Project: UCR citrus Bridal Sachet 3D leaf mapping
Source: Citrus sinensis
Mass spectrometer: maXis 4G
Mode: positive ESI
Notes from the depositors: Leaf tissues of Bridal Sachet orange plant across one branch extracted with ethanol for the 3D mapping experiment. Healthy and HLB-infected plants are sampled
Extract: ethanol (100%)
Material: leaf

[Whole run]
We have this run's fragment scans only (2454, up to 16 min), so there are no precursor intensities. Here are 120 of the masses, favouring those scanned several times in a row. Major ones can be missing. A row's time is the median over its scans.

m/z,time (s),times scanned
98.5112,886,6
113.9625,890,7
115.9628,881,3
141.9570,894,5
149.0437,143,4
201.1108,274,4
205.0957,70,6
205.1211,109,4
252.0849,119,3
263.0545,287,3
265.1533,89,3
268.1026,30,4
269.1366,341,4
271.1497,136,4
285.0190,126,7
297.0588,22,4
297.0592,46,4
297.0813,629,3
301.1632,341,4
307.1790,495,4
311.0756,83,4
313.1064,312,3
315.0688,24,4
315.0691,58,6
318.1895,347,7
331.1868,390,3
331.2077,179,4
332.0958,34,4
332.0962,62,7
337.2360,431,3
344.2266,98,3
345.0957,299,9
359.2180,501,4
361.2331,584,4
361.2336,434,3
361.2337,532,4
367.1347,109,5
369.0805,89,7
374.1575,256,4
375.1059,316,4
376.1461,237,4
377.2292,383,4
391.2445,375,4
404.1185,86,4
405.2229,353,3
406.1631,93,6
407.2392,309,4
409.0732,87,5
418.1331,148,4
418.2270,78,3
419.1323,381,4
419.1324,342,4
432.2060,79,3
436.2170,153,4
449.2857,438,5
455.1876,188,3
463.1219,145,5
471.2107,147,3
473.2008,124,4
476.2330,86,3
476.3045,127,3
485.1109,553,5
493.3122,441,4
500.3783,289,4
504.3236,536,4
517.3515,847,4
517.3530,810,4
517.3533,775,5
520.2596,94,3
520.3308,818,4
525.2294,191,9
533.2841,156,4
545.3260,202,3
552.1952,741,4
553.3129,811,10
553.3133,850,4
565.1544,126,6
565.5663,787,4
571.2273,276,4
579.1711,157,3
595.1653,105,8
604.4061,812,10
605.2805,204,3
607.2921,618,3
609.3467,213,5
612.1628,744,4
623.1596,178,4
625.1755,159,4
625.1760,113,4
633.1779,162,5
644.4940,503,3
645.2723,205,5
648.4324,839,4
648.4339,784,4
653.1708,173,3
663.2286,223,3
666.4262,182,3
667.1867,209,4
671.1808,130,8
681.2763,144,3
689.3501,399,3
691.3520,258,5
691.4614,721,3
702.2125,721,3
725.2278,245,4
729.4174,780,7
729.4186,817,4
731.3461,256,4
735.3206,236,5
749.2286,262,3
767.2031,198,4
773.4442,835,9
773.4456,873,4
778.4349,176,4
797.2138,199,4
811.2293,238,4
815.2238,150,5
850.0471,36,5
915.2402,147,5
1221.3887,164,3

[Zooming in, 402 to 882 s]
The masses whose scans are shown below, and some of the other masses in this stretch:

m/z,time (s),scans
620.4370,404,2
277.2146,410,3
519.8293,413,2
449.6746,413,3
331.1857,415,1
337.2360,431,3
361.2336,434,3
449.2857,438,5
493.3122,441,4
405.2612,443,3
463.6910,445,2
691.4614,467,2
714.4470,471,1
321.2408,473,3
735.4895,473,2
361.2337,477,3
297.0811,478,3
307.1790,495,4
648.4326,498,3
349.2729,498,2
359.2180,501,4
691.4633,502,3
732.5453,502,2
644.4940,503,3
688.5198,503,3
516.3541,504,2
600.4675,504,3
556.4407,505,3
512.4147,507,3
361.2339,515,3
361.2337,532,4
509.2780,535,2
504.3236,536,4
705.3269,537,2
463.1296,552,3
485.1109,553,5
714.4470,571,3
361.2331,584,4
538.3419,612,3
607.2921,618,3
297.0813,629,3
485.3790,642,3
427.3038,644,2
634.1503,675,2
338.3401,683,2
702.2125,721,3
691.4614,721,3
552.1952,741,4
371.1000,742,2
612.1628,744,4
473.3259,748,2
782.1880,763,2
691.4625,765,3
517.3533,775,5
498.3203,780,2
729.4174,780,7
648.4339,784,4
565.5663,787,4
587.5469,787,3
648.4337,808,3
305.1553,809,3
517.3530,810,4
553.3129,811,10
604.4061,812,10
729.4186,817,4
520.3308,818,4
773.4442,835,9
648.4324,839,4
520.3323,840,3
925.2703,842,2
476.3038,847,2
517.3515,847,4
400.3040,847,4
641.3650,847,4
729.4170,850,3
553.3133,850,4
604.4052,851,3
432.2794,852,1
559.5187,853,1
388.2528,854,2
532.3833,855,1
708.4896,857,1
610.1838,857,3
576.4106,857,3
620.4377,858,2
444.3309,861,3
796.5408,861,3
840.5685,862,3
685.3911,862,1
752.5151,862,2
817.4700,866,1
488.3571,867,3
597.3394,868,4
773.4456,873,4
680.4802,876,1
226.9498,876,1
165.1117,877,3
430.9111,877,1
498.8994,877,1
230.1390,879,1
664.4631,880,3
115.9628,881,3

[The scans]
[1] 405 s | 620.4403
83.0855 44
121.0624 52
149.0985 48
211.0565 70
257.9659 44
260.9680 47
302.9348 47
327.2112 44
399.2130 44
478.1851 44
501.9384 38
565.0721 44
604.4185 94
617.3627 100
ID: Tentative composition C32H62NO10+. This scan alone may not settle the call.

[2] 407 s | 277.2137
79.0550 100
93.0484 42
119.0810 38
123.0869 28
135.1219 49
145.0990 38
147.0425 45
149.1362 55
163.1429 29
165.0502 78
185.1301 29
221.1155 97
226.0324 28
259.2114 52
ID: Unknown.

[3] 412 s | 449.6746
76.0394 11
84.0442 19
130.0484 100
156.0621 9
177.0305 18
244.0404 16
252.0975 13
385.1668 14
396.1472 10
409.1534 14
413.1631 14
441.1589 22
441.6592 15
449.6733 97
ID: Small ions: 84.0442 C4H6NO+, 76.0394 C2H6NO2+. Commonly read as 84.0442 (glutamate or glutamine fragment), though other structures fit.

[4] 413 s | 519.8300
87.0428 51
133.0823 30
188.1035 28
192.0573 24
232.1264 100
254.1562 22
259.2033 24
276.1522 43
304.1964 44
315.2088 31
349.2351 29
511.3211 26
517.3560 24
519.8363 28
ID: Small ions: 87.0428 C4H7O2+.

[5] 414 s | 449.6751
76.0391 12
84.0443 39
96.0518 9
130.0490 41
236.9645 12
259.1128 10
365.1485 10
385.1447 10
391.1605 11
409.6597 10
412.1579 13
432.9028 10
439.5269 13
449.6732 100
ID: Small ions: 84.0443 C4H6NO+, 76.0391 C2H6NO2+. Commonly read as 84.0443 (glutamate or glutamine fragment), though other structures fit.

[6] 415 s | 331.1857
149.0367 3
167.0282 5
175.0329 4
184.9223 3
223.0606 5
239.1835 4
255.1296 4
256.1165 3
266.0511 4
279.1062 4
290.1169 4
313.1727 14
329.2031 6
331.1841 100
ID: Tentative composition C18H28NaO4+. This ion alone may not settle the call.

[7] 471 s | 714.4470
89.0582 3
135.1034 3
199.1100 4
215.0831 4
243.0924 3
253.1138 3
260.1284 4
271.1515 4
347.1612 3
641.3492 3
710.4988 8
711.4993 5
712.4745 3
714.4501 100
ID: Small ions: 89.0582 C4H9O2+. Commonly read as 89.0582 (polyethylene glycol unit), though other structures fit.

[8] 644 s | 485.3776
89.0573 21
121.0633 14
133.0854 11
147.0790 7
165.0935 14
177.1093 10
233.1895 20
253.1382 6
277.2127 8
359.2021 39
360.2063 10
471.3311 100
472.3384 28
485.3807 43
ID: Tentative composition C26H54NaO6+. This ion alone may not settle the call. Much of the strong signal is not assigned to this ion.

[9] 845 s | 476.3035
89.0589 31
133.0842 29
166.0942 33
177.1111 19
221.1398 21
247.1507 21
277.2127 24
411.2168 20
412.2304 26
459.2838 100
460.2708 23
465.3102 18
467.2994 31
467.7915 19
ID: Tentative composition C20H46NO11+. This scan alone may not settle the call.

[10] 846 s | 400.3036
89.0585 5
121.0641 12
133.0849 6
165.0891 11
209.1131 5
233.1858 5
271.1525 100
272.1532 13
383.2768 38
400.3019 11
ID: Tentatively Triton X-45(n=4), CC(C)(C)CC(C)(C)c1ccc(OCCOCCOCCOCCO)cc1 (C22H38O5, [M+NH4]+). Estimated probability 0.68.
Chance of each structure for C22H38O5 [M+NH4]+:
  Triton X-45(n=4), CC(C)(C)CC(C)(C)c1ccc(OCCOCCOCCOCCO)cc1, p=0.68
  CCCCCC(C)(C)c1ccc(OCCOCCOCCOCCO)cc1, p=0.03
  other, p=0.29
Assigned peaks:
  121.0641 C8H9O+
  165.0891 C10H13O2+
  271.1525 C14H23O5+
  383.2768 C22H39O5+ loss of NH3
  400.3019 precursor

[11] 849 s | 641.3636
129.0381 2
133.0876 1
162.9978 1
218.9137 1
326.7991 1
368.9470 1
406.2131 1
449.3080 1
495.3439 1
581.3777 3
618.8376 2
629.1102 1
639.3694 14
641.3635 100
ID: Composition C32H58KO10+; not identified further. This ion alone may not settle the call.

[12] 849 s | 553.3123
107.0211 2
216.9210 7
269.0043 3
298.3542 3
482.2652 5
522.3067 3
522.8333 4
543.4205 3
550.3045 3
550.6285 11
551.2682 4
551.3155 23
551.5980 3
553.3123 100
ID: Tentative composition C28H50KO8+. This ion alone may not settle the call.

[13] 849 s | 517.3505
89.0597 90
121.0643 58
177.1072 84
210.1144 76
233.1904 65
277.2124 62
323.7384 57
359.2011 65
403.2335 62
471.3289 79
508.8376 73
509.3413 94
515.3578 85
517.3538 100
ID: Tentative composition C28H51O8+. What was isolated is the M+2 isotope of that ion.

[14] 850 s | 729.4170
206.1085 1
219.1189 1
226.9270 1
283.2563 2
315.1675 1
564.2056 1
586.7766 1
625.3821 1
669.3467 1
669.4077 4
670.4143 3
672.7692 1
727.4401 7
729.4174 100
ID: Composition C36H66KO12+; not identified further. This ion alone may not settle the call.

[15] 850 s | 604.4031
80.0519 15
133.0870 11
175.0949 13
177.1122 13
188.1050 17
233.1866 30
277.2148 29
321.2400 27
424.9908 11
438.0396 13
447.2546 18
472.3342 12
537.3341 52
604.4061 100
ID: Tentative composition C28H62NO10S+. This spectrum alone may not be enough to confirm it.

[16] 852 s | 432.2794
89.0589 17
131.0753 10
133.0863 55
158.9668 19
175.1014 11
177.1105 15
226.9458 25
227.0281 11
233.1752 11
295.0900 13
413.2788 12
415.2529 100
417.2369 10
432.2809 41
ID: [M+NH4]+ of C18H38O10, probably Nonaethylene glycol, OCCOCCOCCOCCOCCOCCOCCOCCOCCO. Estimated probability 0.78. Likely class: Organooxygen compounds. This scan alone may not settle the call.
Chance of each structure for C18H38O10 [M+NH4]+:
  Nonaethylene glycol, OCCOCCOCCOCCOCCOCCOCCOCCOCCO, p=0.78
  other, p=0.22
Assigned peaks:
  89.0589 C4H9O2+ (*CCOCCO)
  133.0863 C6H13O3+ (*CCOCCOCCO)
  177.1105 C8H17O4+ (*CCOCCOCCOCCO)
  233.1752 C12H25O4+
  415.2529 C18H39O10+ loss of NH3
  432.2809 precursor

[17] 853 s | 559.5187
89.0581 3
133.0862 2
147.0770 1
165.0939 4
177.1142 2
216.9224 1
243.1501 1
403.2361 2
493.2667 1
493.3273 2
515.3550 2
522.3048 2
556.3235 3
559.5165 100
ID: Tentative composition C34H68N2NaO2+. This ion alone may not settle the call.

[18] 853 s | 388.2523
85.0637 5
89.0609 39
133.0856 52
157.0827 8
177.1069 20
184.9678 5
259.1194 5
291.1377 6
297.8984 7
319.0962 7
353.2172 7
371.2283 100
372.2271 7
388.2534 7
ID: Likely Octaethylene glycol, OCCOCCOCCOCCOCCOCCOCCOCCO or a close isomer (C16H34O9, [M+NH4]+). This scan alone may not settle the call. Estimated probability 0.70.
Chance of each structure for C16H34O9 [M+NH4]+:
  Octaethylene glycol, OCCOCCOCCOCCOCCOCCOCCOCCO, p=0.27
  other, p=0.73
Assigned peaks:
  85.0637 C5H9O+
  89.0609 C4H9O2+
  133.0856 C6H13O3+
  353.2172 C16H33O8+ loss of H2O + NH3
  371.2283 C16H35O9+ loss of NH3
  388.2534 precursor

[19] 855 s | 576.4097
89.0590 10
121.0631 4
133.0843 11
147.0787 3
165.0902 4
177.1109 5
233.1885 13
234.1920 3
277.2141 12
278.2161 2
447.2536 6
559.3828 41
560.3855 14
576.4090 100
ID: [M+NH4]+ of C30H54O9, probably Anapoe-X-114, CC(C)(C)CC(C)(C)c1ccc(OCCOCCOCCOCCOCCOCCOCCOCCO)cc1. Estimated probability 0.75.
Chance of each structure for C30H54O9 [M+NH4]+:
  Anapoe-X-114, CC(C)(C)CC(C)(C)c1ccc(OCCOCCOCCOCCOCCOCCOCCOCCO)cc1, p=0.75
  CCCCCCCCc1ccc(OCCOCCOCCOCCOCCOCCOCCOCCO)cc1, p=0.04
  other, p=0.21
Assigned peaks:
  89.0590 C4H9O2+ (*CCOCCO)
  121.0631 C8H9O+
  133.0843 C6H13O3+ (*CCOCCOCCO)
  147.0787 C10H11O+
  165.0902 C10H13O2+
  177.1109 C8H17O4+ (*CCOCCOCCOCCO)
  233.1885 C16H25O+ (*CCOc1ccc(C(C)(C)CC(C)(C)C)cc1)
  277.2141 C18H29O2+ (*CCOCCOc1ccc(C(C)(C)CC(C)(C)C)cc1)
  447.2536 C22H39O9+ (*c1ccc(OCCOCCOCCOCCOCCOCCOCCOCCO)cc1)
  559.3828 C30H55O9+ loss of NH3
  576.4090 precursor

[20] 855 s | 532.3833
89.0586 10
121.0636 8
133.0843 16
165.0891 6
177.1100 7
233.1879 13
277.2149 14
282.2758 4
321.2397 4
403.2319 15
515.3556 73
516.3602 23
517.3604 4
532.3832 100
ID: [M+NH4]+ of C28H50O8, probably CC(C)(C)CC(C)(C)c1ccc(OCCOCCOCCOCCOCCOCCOCCO)cc1. Estimated probability 0.76.
Chance of each structure for C28H50O8 [M+NH4]+:
  CC(C)(C)CC(C)(C)c1ccc(OCCOCCOCCOCCOCCOCCOCCO)cc1, p=0.76
  CCCCCC(C)(C)c1ccc(OCCOCCOCCOCCOCCOCCOCCO)cc1, p=0.04
  other, p=0.20
Assigned peaks:
  121.0636 C8H9O+
  165.0891 C10H13O2+
  233.1879 C16H25O+ (*CCOc1ccc(C(C)(C)CC(C)(C)C)cc1)
  277.2149 C18H29O2+ (*CCOCCOc1ccc(C(C)(C)CC(C)(C)C)cc1)
  282.2758 C18H36NO+
  403.2319 C20H35O8+ (*c1ccc(OCCOCCOCCOCCOCCOCCOCCO)cc1)
  515.3556 C28H51O8+ loss of NH3
  532.3832 precursor

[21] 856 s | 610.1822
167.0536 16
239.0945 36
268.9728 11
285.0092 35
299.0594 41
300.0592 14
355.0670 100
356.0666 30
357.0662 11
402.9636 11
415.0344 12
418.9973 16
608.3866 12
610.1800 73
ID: Likely siloxane background ion. This scan alone may not settle the call. Estimated probability 0.93.

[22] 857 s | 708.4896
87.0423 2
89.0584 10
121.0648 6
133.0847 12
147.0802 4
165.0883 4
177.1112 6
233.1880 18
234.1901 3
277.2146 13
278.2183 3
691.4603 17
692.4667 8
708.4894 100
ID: Tentatively Octoxynol-11, CC(C)(C)CC(C)(C)c1ccc(OCCOCCOCCOCCOCCOCCOCCOCCOCCOCCOCCO)cc1 (C36H66O12, [M+NH4]+). Estimated probability 0.51.
Chance of each structure for C36H66O12 [M+NH4]+:
  Octoxynol-11, CC(C)(C)CC(C)(C)c1ccc(OCCOCCOCCOCCOCCOCCOCCOCCOCCOCCOCCO)cc1, p=0.51
  CCCCCCCCc1ccc(OCCOCCOCCOCCOCCOCCOCCOCCOCCOCCOCCO)cc1, p=0.11
  other, p=0.38
Assigned peaks:
  87.0423 C4H7O2+
  89.0584 C4H9O2+
  121.0648 C8H9O+
  133.0847 C6H13O3+
  147.0802 C10H11O+
  177.1112 C8H17O4+
  233.1880 C16H25O+
  277.2146 C18H29O2+
  691.4603 C36H67O12+ loss of NH3
  708.4894 precursor

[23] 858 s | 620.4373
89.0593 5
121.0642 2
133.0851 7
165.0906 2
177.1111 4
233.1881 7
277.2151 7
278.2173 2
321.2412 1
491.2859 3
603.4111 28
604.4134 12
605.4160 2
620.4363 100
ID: Tentatively Igepal CA, CC(C)(C)CC(C)(C)c1ccc(OCCOCCOCCOCCOCCOCCOCCOCCOCCO)cc1 (C32H58O10, [M+NH4]+). Estimated probability 0.60. Likely class: Benzene and substituted derivatives.
Chance of each structure for C32H58O10 [M+NH4]+:
  Igepal CA, CC(C)(C)CC(C)(C)c1ccc(OCCOCCOCCOCCOCCOCCOCCOCCOCCO)cc1, p=0.60
  CCCCCCCCc1ccc(OCCOCCOCCOCCOCCOCCOCCOCCOCCO)cc1, p=0.13
  other, p=0.27
Assigned peaks:
  89.0593 C4H9O2+
  121.0642 C8H9O+
  133.0851 C6H13O3+
  165.0906 C10H13O2+
  177.1111 C8H17O4+
  233.1881 C16H25O+
  277.2151 C18H29O2+
  321.2412 C20H33O3+
  491.2859 C24H43O10+
  603.4111 C32H59O10+ loss of NH3
  620.4363 precursor

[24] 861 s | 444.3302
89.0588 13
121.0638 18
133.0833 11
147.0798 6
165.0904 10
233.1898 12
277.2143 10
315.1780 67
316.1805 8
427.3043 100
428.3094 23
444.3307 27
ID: [M+NH4]+ of C24H42O6, probably CC(C)(C)CC(C)(C)c1ccc(OCCOCCOCCOCCOCCO)cc1. Estimated probability 0.75. Likely class: Benzene and substituted derivatives.
Chance of each structure for C24H42O6 [M+NH4]+:
  CC(C)(C)CC(C)(C)c1ccc(OCCOCCOCCOCCOCCO)cc1, p=0.75
  CCCCCC(C)(C)c1ccc(OCCOCCOCCOCCOCCO)cc1, p=0.05
  other, p=0.20
Assigned peaks:
  121.0638 C8H9O+
  147.0798 C10H11O+
  165.0904 C10H13O2+
  233.1898 C16H25O+ (*CCOc1ccc(C(C)(C)CC(C)(C)C)cc1)
  315.1780 C16H27O6+ (*c1ccc(OCCOCCOCCOCCOCCO)cc1)
  427.3043 C24H43O6+ loss of NH3
  444.3307 precursor

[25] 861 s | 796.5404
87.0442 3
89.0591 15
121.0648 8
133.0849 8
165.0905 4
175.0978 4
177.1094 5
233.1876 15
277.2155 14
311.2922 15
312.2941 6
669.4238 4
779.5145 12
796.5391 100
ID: Tentative composition C40H78NO14+. Estimated probability 0.74.
Assigned peaks:
  87.0442 C4H7O2+
  89.0591 C4H9O2+
  121.0648 C8H9O+
  133.0849 C6H13O3+
  165.0905 C10H13O2+
  233.1876 C16H25O+
  277.2155 C18H29O2+
  311.2922 C20H39O2+
  779.5145 C40H75O14+ loss of NH3
  796.5391 precursor

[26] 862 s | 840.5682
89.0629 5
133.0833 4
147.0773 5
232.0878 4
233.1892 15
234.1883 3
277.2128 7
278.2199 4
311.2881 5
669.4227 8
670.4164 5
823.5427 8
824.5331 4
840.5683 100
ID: Composition C42H82NO15+; not identified further. This scan alone may not settle the call. Estimated probability 0.92.
Assigned peaks:
  233.1892 C16H25O+
  277.2128 C18H29O2+
  823.5427 C42H79O15+ loss of NH3
  824.5331 C41H78NO15+ loss of CH4
  840.5683 precursor

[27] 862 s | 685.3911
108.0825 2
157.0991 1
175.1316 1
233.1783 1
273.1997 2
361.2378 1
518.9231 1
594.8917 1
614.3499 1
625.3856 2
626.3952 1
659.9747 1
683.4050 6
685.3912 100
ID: Composition C34H62KO11+; not identified further. This ion alone may not settle the call.

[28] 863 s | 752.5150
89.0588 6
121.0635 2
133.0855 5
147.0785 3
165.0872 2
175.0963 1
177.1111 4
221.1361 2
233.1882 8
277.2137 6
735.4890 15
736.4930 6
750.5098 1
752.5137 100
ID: [M+NH4]+ of C38H70O13; a weak lead is CC(C)(C)CC(C)(C)c1ccc(OCCOCCOCCOCCOCCOCCOCCOCCOCCOCCOCCOCCO)cc1 or something close to it. Estimated probability 0.52.
Chance of each structure for C38H70O13 [M+NH4]+:
  CC(C)(C)CC(C)(C)c1ccc(OCCOCCOCCOCCOCCOCCOCCOCCOCCOCCOCCOCCO)cc1, p=0.47
  CCCCCCCCc1ccc(OCCOCCOCCOCCOCCOCCOCCOCCOCCOCCOCCOCCO)cc1, p=0.12
  other, p=0.41
Assigned peaks:
  89.0588 C4H9O2+
  121.0635 C8H9O+
  133.0855 C6H13O3+
  147.0785 C10H11O+
  175.0963 C8H15O4+
  177.1111 C8H17O4+
  221.1361 C10H21O5+
  233.1882 C16H25O+
  277.2137 C18H29O2+
  735.4890 C38H71O13+ loss of NH3

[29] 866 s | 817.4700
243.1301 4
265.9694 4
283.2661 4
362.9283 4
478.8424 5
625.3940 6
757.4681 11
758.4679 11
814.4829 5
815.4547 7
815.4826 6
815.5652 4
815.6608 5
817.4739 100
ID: Tentative composition C40H74KO14+. This ion alone may not settle the call.

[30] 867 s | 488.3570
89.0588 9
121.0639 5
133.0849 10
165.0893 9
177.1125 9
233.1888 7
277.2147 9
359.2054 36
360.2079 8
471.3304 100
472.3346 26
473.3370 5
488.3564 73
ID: [M+NH4]+ of C26H46O7, probably CC(C)(C)CC(C)(C)c1ccc(OCCOCCOCCOCCOCCOCCO)cc1. Estimated probability 0.77. Likely class: Benzene and substituted derivatives.
Chance of each structure for C26H46O7 [M+NH4]+:
  CC(C)(C)CC(C)(C)c1ccc(OCCOCCOCCOCCOCCOCCO)cc1, p=0.77
  other, p=0.23
Assigned peaks:
  121.0639 C8H9O+
  165.0893 C10H13O2+
  233.1888 C16H25O+ (*CCOc1ccc(C(C)(C)CC(C)(C)C)cc1)
  359.2054 C18H31O7+ (*c1ccc(OCCOCCOCCOCCOCCOCCO)cc1)
  471.3304 C26H47O7+ loss of NH3
  488.3564 precursor

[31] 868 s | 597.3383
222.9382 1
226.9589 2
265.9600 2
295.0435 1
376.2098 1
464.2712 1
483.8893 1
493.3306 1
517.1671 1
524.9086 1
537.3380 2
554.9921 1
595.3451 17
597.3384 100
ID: Composition C30H54KO9+; not identified further. This ion alone may not settle the call.

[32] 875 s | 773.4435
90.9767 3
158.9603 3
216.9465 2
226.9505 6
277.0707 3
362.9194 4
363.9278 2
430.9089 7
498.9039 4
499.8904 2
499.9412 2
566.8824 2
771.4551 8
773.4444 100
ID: Tentative composition C41H66NaO12+. This scan alone may not settle the call.

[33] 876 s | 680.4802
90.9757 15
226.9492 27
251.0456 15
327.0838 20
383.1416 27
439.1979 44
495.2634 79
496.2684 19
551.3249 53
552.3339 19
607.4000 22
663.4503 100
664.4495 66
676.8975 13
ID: Tentative composition C42H67NO4P+. This scan alone may not settle the call. Estimated probability 0.84.
Assigned peaks:
  251.0456 C12H12O4P+
  383.1416 C22H24O4P+
  439.1979 C26H32O4P+
  495.2634 C30H40O4P+
  551.3249 C34H48O4P+
  663.4503 C42H64O4P+ loss of NH3
  664.4495 C41H63NO4P+ loss of CH4

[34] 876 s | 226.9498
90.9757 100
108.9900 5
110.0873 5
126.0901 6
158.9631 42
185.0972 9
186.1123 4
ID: Likely salt cluster ion. This scan alone may not settle the call. Estimated probability 0.95.

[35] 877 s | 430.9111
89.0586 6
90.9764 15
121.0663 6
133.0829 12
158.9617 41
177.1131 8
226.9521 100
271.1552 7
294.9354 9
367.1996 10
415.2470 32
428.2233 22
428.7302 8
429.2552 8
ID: Likely salt cluster ion. This scan alone may not settle the call. Estimated probability 0.78.

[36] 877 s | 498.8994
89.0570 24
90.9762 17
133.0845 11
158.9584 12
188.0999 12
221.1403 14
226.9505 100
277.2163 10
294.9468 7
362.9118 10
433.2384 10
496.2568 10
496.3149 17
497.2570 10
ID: Likely salt cluster ion. This scan alone may not settle the call. Estimated probability 0.53.

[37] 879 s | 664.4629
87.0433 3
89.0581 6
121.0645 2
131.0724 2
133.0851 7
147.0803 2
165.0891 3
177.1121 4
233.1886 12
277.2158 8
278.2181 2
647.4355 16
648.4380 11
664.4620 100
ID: Tentatively Oxtoxynol-10, CC(C)(C)CC(C)(C)c1ccc(OCCOCCOCCOCCOCCOCCOCCOCCOCCOCCO)cc1 (C34H62O11, [M+NH4]+). Estimated probability 0.59. Likely class: Benzene and substituted derivatives.
Chance of each structure for C34H62O11 [M+NH4]+:
  Oxtoxynol-10, CC(C)(C)CC(C)(C)c1ccc(OCCOCCOCCOCCOCCOCCOCCOCCOCCOCCO)cc1, p=0.59
  CCCCCCCCc1ccc(OCCOCCOCCOCCOCCOCCOCCOCCOCCOCCO)cc1, p=0.10
  CCCCCC(C)(C)c1ccc(OCCOCCOCCOCCOCCOCCOCCOCCOCCOCCO)cc1, p=0.04
  other, p=0.27
Assigned peaks:
  87.0433 C4H7O2+
  89.0581 C4H9O2+
  121.0645 C8H9O+
  133.0851 C6H13O3+
  147.0803 C10H11O+
  165.0891 C10H13O2+
  177.1121 C8H17O4+
  233.1886 C16H25O+
  277.2158 C18H29O2+
  647.4355 C34H63O11+ loss of NH3
  664.4620 precursor

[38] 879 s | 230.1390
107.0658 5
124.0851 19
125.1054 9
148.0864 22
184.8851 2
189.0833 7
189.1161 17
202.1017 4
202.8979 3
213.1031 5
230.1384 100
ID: Composition C12H16N5+; not identified further. This scan alone may not settle the call. Estimated probability 0.98.
Assigned peaks:
  124.0851 C6H10N3+
  125.1054 C7H13N2+
  148.0864 C8H10N3+ loss of C4H6N2
  230.1384 precursor

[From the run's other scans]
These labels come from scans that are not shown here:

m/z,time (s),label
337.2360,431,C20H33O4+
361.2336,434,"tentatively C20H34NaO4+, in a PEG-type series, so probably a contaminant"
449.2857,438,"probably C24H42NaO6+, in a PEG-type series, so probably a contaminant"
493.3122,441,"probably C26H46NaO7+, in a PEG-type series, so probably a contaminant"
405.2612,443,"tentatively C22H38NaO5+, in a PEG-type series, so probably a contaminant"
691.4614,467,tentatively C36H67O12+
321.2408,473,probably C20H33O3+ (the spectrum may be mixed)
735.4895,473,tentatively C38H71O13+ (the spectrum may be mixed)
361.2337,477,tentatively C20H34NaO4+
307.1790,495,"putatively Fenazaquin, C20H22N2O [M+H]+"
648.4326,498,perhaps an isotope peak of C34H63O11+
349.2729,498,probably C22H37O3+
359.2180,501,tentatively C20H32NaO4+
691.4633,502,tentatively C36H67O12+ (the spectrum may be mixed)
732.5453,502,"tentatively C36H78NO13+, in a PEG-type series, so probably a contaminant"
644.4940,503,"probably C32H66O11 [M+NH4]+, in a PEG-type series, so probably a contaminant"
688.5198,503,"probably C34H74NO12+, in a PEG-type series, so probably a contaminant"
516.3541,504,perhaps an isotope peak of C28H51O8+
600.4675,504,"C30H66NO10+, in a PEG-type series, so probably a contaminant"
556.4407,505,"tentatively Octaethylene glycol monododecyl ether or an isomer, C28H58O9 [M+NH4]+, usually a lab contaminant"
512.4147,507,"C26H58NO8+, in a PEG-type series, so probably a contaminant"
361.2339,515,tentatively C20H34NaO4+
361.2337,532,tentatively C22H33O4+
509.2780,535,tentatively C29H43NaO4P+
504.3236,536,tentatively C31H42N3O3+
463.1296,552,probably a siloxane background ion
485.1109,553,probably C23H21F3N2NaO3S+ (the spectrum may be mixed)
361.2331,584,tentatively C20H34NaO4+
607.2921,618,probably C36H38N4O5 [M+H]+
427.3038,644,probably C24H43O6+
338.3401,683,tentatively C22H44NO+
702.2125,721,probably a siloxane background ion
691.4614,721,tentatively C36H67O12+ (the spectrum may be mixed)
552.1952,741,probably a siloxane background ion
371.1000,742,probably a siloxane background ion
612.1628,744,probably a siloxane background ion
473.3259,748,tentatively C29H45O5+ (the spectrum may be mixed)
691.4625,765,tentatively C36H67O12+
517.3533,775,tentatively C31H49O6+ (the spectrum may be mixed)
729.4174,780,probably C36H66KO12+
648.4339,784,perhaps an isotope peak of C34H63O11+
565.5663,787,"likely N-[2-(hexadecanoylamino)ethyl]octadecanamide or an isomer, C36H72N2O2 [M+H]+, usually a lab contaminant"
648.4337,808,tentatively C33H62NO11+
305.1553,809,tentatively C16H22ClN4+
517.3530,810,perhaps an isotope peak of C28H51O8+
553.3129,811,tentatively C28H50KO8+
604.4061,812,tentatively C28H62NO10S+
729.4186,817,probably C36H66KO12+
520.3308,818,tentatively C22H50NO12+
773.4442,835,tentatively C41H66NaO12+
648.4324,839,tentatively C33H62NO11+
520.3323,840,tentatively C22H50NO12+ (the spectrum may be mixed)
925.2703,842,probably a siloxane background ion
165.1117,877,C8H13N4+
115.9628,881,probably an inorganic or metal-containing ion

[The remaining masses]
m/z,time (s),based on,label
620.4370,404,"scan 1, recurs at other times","tentatively C32H62NO10+ (perhaps background, or a peak's tail)"
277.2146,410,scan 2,unknown
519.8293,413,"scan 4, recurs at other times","unknown (perhaps background, or a peak's tail)"
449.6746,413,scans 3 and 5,unknown
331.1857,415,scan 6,tentatively C18H28NaO4+
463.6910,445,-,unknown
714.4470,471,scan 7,unknown
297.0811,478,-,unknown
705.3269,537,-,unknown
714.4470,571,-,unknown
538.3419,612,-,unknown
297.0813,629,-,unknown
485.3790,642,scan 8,tentatively C26H54NaO6+ (the spectrum may be mixed)
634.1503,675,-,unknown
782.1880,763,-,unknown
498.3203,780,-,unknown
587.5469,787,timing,"probably [M+Na]+ of the molecule that gives 565.5663 (likely N-[2-(hexadecanoylamino)ethyl]octadecanamide or an isomer), usually a lab contaminant"
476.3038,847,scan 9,tentatively C20H46NO11+
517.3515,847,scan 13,perhaps an isotope peak of C28H51O8+
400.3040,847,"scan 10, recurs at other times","tentatively Triton X-45(n=4), C22H38O5 [M+NH4]+, usually a lab contaminant (perhaps background, or a peak's tail)"
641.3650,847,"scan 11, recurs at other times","probably C32H58KO10+ (perhaps background, or a peak's tail)"
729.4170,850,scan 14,probably C36H66KO12+
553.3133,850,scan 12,tentatively C28H50KO8+
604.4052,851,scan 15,tentatively C28H62NO10S+
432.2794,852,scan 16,"likely Nonaethylene glycol, C18H38O10 [M+NH4]+, usually a lab contaminant"
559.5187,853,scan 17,tentatively C34H68N2NaO2+
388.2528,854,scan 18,"likely Octaethylene glycol or an isomer, C16H34O9 [M+NH4]+, usually a lab contaminant"
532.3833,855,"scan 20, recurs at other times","likely CC(C)(C)CC(C)(C)c1ccc(OCCOCCOCCOCCOCCOCCOCCO)cc1, C28H50O8 [M+NH4]+, usually a lab contaminant (perhaps background, or a peak's tail)"
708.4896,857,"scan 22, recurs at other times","tentatively Octoxynol-11, C36H66O12 [M+NH4]+, usually a lab contaminant (perhaps background, or a peak's tail)"
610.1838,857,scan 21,probably a siloxane background ion
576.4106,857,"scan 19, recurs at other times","likely Anapoe-X-114, C30H54O9 [M+NH4]+, usually a lab contaminant (perhaps background, or a peak's tail)"
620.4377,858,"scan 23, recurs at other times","tentatively Igepal CA, C32H58O10 [M+NH4]+, usually a lab contaminant (perhaps background, or a peak's tail)"
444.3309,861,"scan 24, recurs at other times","likely CC(C)(C)CC(C)(C)c1ccc(OCCOCCOCCOCCOCCO)cc1, C24H42O6 [M+NH4]+, usually a lab contaminant (perhaps background, or a peak's tail)"
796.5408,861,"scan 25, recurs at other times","tentatively C40H78NO14+ (perhaps background, or a peak's tail)"
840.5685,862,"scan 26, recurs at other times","probably C42H82NO15+ (perhaps background, or a peak's tail)"
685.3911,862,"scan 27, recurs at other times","probably C34H62KO11+ (perhaps background, or a peak's tail)"
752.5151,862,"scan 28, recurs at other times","tentatively CC(C)(C)CC(C)(C)c1ccc(OCCOCCOCCOCCOCCOCCOCCOCCOCCOCCOCCOCCO)cc1 or an isomer, C38H70O13 [M+NH4]+, usually a lab contaminant (perhaps background, or a peak's tail)"
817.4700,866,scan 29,tentatively C40H74KO14+
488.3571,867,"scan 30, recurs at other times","likely CC(C)(C)CC(C)(C)c1ccc(OCCOCCOCCOCCOCCOCCO)cc1, C26H46O7 [M+NH4]+, usually a lab contaminant (perhaps background, or a peak's tail)"
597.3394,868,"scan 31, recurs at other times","probably C30H54KO9+ (perhaps background, or a peak's tail)"
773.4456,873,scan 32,tentatively C41H66NaO12+
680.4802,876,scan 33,tentatively C42H67NO4P+
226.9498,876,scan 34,probably a salt cluster ion
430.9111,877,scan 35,probably a salt cluster ion
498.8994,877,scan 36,probably a salt cluster ion
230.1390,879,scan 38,probably C12H16N5+
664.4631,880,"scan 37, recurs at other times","tentatively Oxtoxynol-10, C34H62O11 [M+NH4]+, usually a lab contaminant (perhaps background, or a peak's tail)"

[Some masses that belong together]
- At 787 s, 2 masses probably come from one molecule, likely N-[2-(hexadecanoylamino)ethyl]octadecanamide or an isomer (C36H72N2O2), usually a lab contaminant: 565.5663 [M+H]+ and 587.5469 [M+Na]+.